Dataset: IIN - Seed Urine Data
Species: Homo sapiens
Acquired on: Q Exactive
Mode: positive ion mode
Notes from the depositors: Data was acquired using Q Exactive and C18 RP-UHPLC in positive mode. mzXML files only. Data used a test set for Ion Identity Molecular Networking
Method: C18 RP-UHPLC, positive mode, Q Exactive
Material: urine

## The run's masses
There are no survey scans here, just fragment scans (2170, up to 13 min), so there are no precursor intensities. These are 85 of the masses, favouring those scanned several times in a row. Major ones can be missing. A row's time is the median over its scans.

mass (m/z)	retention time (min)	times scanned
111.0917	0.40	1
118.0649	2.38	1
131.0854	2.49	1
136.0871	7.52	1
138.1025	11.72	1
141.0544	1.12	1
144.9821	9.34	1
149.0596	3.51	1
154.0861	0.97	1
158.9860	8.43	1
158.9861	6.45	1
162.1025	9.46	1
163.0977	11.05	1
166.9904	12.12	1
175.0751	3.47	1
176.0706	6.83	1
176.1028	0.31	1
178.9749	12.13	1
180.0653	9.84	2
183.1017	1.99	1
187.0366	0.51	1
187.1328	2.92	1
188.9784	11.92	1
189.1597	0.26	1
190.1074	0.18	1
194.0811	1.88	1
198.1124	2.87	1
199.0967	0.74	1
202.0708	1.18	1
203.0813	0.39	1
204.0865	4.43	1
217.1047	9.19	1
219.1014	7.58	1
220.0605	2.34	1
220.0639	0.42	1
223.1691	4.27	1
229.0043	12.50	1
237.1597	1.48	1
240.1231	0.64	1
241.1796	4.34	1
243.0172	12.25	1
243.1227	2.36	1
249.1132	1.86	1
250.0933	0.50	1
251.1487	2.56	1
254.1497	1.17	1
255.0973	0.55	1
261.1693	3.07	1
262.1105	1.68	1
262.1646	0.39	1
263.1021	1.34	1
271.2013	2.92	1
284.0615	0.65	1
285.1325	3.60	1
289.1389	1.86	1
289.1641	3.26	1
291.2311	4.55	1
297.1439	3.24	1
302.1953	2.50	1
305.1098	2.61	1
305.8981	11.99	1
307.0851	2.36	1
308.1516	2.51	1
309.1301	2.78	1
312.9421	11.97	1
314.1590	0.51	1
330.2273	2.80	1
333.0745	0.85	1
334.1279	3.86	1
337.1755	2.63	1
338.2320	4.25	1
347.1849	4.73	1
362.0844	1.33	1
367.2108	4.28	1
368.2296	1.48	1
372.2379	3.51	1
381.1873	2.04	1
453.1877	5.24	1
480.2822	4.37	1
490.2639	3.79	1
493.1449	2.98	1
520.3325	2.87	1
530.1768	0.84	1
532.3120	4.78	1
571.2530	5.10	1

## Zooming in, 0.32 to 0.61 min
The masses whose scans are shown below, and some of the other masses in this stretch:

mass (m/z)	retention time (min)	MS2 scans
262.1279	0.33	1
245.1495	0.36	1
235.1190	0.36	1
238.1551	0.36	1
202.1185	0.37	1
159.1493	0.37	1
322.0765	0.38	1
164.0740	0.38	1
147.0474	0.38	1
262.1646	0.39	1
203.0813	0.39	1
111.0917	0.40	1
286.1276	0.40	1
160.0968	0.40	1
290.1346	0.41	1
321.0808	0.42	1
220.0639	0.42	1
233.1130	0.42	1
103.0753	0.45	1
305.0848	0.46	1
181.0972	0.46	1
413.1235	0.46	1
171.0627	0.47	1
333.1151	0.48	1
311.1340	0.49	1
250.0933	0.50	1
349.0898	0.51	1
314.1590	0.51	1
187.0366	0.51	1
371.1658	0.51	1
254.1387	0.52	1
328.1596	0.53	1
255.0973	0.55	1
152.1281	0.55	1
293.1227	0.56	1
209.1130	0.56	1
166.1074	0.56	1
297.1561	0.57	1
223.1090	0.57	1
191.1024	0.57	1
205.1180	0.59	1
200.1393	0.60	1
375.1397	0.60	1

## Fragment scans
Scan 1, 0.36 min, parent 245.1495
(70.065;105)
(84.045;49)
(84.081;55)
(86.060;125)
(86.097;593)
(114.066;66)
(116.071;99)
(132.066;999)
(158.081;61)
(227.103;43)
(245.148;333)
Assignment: [M+H]+ of C11H20N2O4; a weak lead is CC(C)CC(N)C(=O)N1CC(O)CC1C(=O)O or something close to it.
Annotated peaks:
m/z 70.065 C4H8N+
m/z 84.045 C4H6NO+
m/z 84.081 C5H10N+
m/z 86.060 C4H8NO+
m/z 86.097 C5H12N+
m/z 116.071 C5H10NO2+
m/z 132.066 C5H10NO3+
m/z 158.081 C7H12NO3+ loss of C4H9NO
m/z 245.148 C11H21N2O4+ precursor

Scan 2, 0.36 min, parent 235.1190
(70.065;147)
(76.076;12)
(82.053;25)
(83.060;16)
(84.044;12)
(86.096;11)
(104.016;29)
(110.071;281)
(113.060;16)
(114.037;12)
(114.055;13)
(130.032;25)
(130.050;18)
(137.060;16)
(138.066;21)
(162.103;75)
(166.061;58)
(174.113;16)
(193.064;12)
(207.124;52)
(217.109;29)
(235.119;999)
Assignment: [M+H]+ of C11H14N4O2. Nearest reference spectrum Cyclo(his-pro), O=C1NC(Cc2cnc[nH]2)C(=O)N2CCCC12; the fit is partial, so an isomer is as likely.
Annotated peaks:
m/z 70.065 C4H8N+
m/z 110.071 C5H8N3+
m/z 138.066 C6H8N3O+ loss of C5H7NO
m/z 162.103 C9H12N3+ loss of C2H3NO2
m/z 166.061 C7H8N3O2+ loss of C4H7N
m/z 207.124 C10H15N4O+ loss of CO
m/z 217.109 C11H13N4O+ loss of H2O
m/z 235.119 C11H15N4O2+ precursor

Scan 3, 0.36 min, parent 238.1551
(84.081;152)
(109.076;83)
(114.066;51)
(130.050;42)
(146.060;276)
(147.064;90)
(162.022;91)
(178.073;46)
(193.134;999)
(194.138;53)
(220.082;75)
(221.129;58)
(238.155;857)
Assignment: Ion C12H20N3O2+, likely [M+H]+ of C12H19N3O2; structure open. Likely class: Carboxylic acids and derivatives.
Chance of each structure for C12H19N3O2 [M+H]+:
2-amino-6-(pyridin-2-ylmethylamino)hexanoic acid, NC(CCCCNCc1ccccn1)C(=O)O: 43%
none of these: 57%
Annotated peaks:
m/z 84.081 C5H10N+
m/z 109.076 C6H9N2+
m/z 114.066 C4H8N3O+
m/z 146.060 C9H8NO+
m/z 193.134 C11H17N2O+ loss of CH3NO
m/z 221.129 C12H17N2O2+ loss of NH3
m/z 238.155 C12H20N3O2+ precursor

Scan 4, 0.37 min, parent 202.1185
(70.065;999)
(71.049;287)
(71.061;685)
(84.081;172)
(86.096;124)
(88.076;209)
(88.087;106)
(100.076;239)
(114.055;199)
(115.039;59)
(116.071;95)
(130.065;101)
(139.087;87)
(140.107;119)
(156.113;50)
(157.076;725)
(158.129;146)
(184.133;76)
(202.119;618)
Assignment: Composition C8H16N3O3+; not identified further.
Chance of each structure for C8H15N3O3 [M+H]+:
5-(3,3'-dimethylguanidino)-2-oxopentanoate, CN=C(NC)NCCCC(=O)C(=O)O: 26%
2-Oxo-5-(3,3-dimethylguanidine-1-yl)pentanoic acid, CN(C)C(N)=NCCCC(=O)C(=O)O: 16%
none of these: 58%
Annotated peaks:
m/z 70.065 C4H8N+
m/z 71.049 C4H7O+
m/z 71.061 C3H7N2+
m/z 84.081 C5H10N+
m/z 86.096 C5H12N+
m/z 88.076 C4H10NO+
m/z 88.087 C3H10N3+
m/z 100.076 C5H10NO+
m/z 114.055 C5H8NO2+ loss of C3H8N2O
m/z 115.039 C5H7O3+ loss of C3H9N3
m/z 116.071 C5H10NO2+ loss of C3H6N2O
m/z 139.087 C7H11N2O+ loss of CH5NO2
m/z 156.113 C7H14N3O+ loss of CH2O2
m/z 158.129 C7H16N3O+ loss of CO2
m/z 202.119 C8H16N3O3+ precursor

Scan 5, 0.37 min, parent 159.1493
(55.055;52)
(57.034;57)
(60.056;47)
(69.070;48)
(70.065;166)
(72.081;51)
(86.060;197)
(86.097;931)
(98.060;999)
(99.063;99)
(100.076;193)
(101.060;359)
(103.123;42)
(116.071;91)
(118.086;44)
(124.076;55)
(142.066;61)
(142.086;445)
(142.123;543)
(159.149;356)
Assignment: Ion C8H19N2O+, likely [M+H]+ of C8H18N2O; structure open.
Chance of each structure for C8H18N2O [M+H]+:
C3:0 Cadaverine, CCC(=O)NCCCCCN: 22%
none of these: 78%
Annotated peaks:
m/z 55.055 C4H7+
m/z 57.034 C3H5O+
m/z 69.070 C5H9+ loss of C3H10N2O
m/z 70.065 C4H8N+ loss of C4H11NO
m/z 72.081 C4H10N+ loss of C4H9NO
m/z 86.060 C4H8NO+ loss of C4H11N
m/z 86.097 C5H12N+ loss of C3H7NO
m/z 100.076 C5H10NO+ loss of C3H9N
m/z 103.123 C5H15N2+ loss of C3H4O
m/z 142.123 C8H16NO+ loss of NH3
m/z 159.149 C8H19N2O+ precursor

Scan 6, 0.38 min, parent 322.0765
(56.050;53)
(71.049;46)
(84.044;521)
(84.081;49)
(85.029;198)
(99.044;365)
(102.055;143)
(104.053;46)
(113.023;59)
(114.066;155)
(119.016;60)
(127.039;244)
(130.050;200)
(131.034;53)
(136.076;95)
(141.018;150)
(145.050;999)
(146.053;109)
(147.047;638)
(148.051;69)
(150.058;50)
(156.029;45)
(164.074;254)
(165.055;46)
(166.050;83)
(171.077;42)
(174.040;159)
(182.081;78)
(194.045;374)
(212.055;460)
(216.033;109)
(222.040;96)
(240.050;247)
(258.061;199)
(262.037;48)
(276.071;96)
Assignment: Ion C11H16NO10+, likely [M+H]+ of C11H15NO10; structure open.
Annotated peaks:
m/z 56.050 C3H6N+
m/z 71.049 C4H7O+
m/z 84.044 C4H6NO+
m/z 84.081 C5H10N+
m/z 85.029 C4H5O2+
m/z 99.044 C5H7O2+
m/z 102.055 C4H8NO2+
m/z 113.023 C5H5O3+
m/z 127.039 C6H7O3+
m/z 130.050 C5H8NO3+
m/z 131.034 C5H7O4+
m/z 136.076 C8H10NO+
m/z 141.018 C6H5O4+
m/z 145.050 C6H9O4+
m/z 156.029 C6H6NO4+
m/z 165.055 C9H9O3+
m/z 166.050 C8H8NO3+
m/z 174.040 C6H8NO5+
m/z 182.081 C9H12NO3+
m/z 194.045 C9H8NO4+
m/z 212.055 C9H10NO5+
m/z 222.040 C10H8NO5+
m/z 240.050 C10H10NO6+
m/z 258.061 C10H12NO7+ loss of CH2O2 + H2O
m/z 276.071 C10H14NO8+ loss of CH2O2

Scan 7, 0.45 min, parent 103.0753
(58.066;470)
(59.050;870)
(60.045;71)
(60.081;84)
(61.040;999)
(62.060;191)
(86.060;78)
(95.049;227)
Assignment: Ion C5H11O2+, likely [M+H]+ of C5H10O2; structure open. Some main peaks are unassigned, so the spectrum may be mixed.

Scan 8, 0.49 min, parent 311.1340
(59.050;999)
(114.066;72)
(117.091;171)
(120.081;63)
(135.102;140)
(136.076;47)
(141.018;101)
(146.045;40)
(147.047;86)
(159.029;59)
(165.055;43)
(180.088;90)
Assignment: Ion formula probably C12H23O9+. Another ion of the same compound would help confirm this.
Annotated peaks:
m/z 59.050 C3H7O+
m/z 117.091 C6H13O2+
m/z 135.102 C6H15O3+
m/z 141.018 C6H5O4+
m/z 159.029 C6H7O5+
m/z 165.055 C9H9O3+

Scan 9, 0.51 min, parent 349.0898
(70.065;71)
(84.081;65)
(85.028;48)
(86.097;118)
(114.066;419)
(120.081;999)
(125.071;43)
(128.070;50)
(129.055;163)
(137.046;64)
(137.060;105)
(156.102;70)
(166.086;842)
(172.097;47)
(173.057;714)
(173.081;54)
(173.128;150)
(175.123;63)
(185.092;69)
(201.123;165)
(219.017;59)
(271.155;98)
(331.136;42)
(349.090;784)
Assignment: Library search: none. Ranked ion formulas (unconfirmed): C11H18N4O7P+ 0.17. Neutral losses: C6H8O6 to 173.057. By mass alone: 156.102 C8H14NO2+, 120.081 C8H10N+, 86.097 C5H12N+, 84.081 C5H10N+, 70.065 C4H8N+.

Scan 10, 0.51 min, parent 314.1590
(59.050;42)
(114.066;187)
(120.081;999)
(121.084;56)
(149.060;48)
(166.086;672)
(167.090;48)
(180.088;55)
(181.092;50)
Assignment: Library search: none. Ranked ion formulas (unconfirmed): C15H24NO6+ 0.31. By mass alone: 120.081 C8H10N+.

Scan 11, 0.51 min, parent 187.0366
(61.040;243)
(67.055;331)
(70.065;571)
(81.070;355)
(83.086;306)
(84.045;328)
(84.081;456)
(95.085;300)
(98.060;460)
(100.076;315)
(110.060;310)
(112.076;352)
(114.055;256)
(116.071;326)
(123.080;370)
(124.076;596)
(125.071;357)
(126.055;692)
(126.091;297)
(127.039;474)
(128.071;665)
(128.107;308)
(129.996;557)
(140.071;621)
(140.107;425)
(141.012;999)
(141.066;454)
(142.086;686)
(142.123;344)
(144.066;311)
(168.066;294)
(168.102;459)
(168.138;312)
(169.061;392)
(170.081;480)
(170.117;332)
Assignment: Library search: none. Formula: undetermined. By mass alone: 110.060 C6H8NO+, 98.060 C5H8NO+, 84.045 C4H6NO+, 70.065 C4H8N+, 67.055 C5H7+.

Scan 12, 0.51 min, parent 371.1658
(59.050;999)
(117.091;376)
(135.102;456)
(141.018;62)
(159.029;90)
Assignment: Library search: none. Ranked ion formulas (unconfirmed): C13H27N2O10+ 0.37. By mass alone: 135.102 C6H15O3+, 59.050 C3H7O+.

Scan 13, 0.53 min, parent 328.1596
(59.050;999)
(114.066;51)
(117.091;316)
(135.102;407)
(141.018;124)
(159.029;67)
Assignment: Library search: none. Ranked ion formulas (unconfirmed): C12H26NO9+ 0.70. Under C12H26NO9+: assigned product ions: 159.029 C6H7O5+, 141.018 C6H5O4+, 135.102 C6H15O3+, 117.091 C6H13O2+, 59.050 C3H7O+.

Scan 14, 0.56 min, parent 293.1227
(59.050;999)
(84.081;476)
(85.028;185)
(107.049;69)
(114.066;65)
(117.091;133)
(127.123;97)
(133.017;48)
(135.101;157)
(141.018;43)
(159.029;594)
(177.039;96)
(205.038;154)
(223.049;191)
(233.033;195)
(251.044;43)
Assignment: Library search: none. Formula: undetermined. Neutral losses: C6H8O6 to 117.091. By mass alone: 135.101 C6H15O3+, 127.123 C7H15N2+, 85.028 C4H5O2+, 84.081 C5H10N+, 59.050 C3H7O+.

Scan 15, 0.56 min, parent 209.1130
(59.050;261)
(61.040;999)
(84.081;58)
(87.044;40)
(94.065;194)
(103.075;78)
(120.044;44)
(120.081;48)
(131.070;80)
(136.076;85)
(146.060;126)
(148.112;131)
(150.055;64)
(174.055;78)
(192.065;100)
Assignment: Ion formula probably C7H17N2O5+. Another ion of the same compound would help confirm this.
Annotated peaks:
m/z 59.050 C3H7O+
m/z 84.081 C5H10N+
m/z 87.044 C4H7O2+
m/z 94.065 C6H8N+
m/z 103.075 C5H11O2+
m/z 120.044 C7H6NO+
m/z 131.070 C6H11O3+ loss of CH6N2O2

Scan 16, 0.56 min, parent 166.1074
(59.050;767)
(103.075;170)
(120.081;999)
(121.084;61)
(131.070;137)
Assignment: Ion C6H16NO4+, likely [M+NH4]+ of C6H12O4; structure open.
Annotated peaks:
m/z 59.050 C3H7O+
m/z 103.075 C5H11O2+ loss of CH5NO2
m/z 131.070 C6H11O3+ loss of H2O + NH3

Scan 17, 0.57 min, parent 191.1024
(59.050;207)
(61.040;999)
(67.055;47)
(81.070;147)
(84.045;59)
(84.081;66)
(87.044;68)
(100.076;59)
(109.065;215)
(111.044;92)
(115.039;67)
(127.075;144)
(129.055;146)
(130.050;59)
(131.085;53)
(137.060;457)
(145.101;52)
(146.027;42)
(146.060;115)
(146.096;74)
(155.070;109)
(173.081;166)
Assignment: Ion formula probably C7H15N2O4+.
Annotated peaks:
m/z 59.050 C3H7O+
m/z 67.055 C5H7+
m/z 81.070 C6H9+
m/z 84.045 C4H6NO+
m/z 84.081 C5H10N+
m/z 87.044 C4H7O2+
m/z 100.076 C5H10NO+ loss of C2H5NO3
m/z 111.044 C6H7O2+
m/z 115.039 C5H7O3+ loss of C2H8N2O
m/z 129.055 C6H9O3+ loss of CH6N2O
m/z 130.050 C5H8NO3+ loss of C2H7NO

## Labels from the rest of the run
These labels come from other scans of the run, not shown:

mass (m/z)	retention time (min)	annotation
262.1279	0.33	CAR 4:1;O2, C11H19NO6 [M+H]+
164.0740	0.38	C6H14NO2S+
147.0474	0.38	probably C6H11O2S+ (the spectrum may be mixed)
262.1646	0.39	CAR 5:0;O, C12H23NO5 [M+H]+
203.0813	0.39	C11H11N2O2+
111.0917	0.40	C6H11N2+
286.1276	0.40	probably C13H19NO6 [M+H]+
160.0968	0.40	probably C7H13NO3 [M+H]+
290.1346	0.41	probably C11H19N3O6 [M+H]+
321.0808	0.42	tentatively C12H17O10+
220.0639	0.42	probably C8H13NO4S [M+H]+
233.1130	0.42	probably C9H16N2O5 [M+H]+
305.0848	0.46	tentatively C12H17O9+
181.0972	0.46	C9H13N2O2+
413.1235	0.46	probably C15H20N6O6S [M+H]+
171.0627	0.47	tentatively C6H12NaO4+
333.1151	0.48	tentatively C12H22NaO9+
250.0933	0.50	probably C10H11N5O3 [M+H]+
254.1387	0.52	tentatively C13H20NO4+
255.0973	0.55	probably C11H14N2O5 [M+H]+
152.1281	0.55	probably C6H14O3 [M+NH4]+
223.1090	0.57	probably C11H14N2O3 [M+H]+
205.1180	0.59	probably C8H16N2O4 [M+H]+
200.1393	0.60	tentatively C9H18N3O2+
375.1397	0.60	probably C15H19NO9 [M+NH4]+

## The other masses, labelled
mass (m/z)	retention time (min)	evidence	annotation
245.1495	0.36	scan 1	tentatively CC(C)CC(N)C(=O)N1CC(O)CC1C(=O)O or an isomer, C11H20N2O4 [M+H]+
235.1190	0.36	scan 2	tentatively Cyclo(his-pro) or an isomer, C11H14N4O2 [M+H]+
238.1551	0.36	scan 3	probably C12H19N3O2 [M+H]+
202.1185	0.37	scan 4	C8H16N3O3+
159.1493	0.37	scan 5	probably C8H18N2O [M+H]+
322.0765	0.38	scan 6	probably C11H15NO10 [M+H]+
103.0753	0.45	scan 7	probably C5H10O2 [M+H]+ (the spectrum may be mixed)
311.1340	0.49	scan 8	tentatively C12H23O9+
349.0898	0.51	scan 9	unknown
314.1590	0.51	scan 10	unknown
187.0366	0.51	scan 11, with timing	probably [M+K]+ of the molecule that gives 166.1074 (C6H12O4)
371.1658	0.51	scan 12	unknown
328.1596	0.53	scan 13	unknown
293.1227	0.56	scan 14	unknown
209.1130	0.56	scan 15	tentatively C7H17N2O5+
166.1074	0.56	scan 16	probably C6H12O4 [M+NH4]+
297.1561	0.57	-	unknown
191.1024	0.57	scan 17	tentatively C7H15N2O4+

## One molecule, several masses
- At 0.56 min, 2 masses probably come from one molecule, C6H12O4: 166.1074 [M+NH4]+ and 187.0366 [M+K]+.